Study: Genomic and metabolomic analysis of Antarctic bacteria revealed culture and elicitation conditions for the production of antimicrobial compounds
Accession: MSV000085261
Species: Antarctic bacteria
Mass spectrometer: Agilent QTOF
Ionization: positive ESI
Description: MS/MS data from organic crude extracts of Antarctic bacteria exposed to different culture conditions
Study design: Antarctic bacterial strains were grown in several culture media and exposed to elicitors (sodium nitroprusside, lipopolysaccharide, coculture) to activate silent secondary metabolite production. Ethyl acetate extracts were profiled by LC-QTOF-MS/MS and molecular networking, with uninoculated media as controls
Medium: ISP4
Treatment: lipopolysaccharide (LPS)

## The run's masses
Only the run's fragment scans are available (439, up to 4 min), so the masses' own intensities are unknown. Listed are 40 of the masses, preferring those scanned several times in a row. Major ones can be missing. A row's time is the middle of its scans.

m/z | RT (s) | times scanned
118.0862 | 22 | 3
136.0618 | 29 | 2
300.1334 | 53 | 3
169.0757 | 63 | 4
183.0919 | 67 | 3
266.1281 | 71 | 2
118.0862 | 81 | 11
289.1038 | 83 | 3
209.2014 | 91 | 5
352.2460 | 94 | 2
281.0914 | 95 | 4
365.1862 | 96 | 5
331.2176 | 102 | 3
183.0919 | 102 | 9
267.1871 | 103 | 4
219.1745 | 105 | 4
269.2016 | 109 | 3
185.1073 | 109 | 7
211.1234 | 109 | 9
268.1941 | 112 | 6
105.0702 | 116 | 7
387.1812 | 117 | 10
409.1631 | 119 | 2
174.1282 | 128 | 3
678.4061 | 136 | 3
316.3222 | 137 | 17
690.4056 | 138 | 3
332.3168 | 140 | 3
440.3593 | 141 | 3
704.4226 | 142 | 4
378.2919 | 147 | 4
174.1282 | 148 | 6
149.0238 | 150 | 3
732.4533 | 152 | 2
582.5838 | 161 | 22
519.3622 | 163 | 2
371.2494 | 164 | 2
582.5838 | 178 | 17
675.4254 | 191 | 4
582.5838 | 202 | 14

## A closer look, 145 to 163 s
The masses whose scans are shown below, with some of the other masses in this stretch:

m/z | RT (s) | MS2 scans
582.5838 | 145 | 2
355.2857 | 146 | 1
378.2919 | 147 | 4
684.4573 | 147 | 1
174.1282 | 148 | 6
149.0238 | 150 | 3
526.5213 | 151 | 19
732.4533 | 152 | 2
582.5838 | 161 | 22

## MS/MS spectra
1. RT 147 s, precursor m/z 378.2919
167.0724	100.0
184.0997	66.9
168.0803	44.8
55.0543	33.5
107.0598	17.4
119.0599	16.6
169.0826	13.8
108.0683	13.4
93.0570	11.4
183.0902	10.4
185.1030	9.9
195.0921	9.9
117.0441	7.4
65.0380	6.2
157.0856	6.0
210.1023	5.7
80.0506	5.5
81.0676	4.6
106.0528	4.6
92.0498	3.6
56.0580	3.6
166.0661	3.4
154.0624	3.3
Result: Low-mass fragments fit 80.0506 C5H6N+, 55.0543 C4H7+.

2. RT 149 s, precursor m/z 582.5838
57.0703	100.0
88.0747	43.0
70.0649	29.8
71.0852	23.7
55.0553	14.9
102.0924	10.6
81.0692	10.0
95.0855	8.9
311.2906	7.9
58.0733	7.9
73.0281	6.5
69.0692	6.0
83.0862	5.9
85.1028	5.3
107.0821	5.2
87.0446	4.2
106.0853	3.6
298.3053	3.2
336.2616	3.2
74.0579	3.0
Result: Low-mass fragments fit 102.0924 C5H12NO+, 95.0855 C7H11+, 88.0747 C4H10NO+, 83.0862 C6H11+, 73.0281 C3H5O2+, 71.0852 C5H11+, 70.0649 C4H8N+, 69.0692 C5H9+, 57.0703 C4H9+, 55.0553 C4H7+. Possible markers: 70.0649 (proline immonium). Candidate ion formulas, none certain: C37H76NO3+ 0.45.

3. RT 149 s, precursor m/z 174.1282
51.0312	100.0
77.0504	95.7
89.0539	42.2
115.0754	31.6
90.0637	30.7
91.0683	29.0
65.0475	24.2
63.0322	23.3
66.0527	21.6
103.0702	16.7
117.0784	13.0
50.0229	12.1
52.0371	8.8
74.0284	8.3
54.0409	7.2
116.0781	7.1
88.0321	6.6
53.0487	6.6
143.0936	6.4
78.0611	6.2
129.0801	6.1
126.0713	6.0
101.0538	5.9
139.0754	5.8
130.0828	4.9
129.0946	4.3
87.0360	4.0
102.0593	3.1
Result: Composition C12H16N+; not identified further. A better scan would help confirm this. Much of the strong signal is not assigned to this ion.

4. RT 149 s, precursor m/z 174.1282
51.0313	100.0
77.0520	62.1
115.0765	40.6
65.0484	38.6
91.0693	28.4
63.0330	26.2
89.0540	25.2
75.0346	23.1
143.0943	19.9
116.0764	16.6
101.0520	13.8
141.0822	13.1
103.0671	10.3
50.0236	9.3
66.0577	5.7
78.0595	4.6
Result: Composition C12H16N+; not identified further. A better scan would help confirm this. Much of the strong signal is not assigned to this ion.

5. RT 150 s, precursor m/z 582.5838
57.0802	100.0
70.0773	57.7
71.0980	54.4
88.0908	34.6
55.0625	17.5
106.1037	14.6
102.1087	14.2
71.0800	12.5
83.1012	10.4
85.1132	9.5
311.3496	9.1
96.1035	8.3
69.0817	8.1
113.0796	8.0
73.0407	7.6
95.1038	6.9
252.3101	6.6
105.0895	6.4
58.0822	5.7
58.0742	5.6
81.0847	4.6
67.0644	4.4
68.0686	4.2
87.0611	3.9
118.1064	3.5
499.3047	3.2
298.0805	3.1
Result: Low-mass fragments fit 105.0895 C5H13O2+, 73.0407 C2H5N2O+.

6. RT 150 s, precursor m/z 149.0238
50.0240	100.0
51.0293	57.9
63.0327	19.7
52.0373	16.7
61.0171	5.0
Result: Tentative composition C8H5O3+. A better scan would help confirm this. Much of the strong signal is not assigned to this ion.

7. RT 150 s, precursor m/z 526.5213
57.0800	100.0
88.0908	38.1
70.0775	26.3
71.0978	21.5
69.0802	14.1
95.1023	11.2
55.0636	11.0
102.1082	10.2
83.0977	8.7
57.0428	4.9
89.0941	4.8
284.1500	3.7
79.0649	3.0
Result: Tentative composition C33H68NO3+. A better scan would help confirm this. Much of the strong signal is not assigned to this ion.

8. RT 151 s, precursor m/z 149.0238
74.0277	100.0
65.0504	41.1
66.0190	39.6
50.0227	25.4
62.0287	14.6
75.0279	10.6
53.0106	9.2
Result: Tentative composition C8H5O3+. Much of the strong signal is not assigned to this ion.

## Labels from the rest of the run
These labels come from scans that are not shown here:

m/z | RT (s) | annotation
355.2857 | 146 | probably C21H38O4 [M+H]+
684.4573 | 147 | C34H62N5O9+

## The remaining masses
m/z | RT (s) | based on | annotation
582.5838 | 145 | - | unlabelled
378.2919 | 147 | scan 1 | unlabelled
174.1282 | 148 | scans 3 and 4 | probably C12H16N+ (the spectrum may be mixed)
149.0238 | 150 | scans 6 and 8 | tentatively C8H5O3+ (the spectrum may be mixed)
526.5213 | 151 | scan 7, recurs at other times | tentatively C33H68NO3+ (the spectrum may be mixed) (perhaps background, or a peak's tail)
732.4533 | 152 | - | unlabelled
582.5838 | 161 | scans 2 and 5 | unlabelled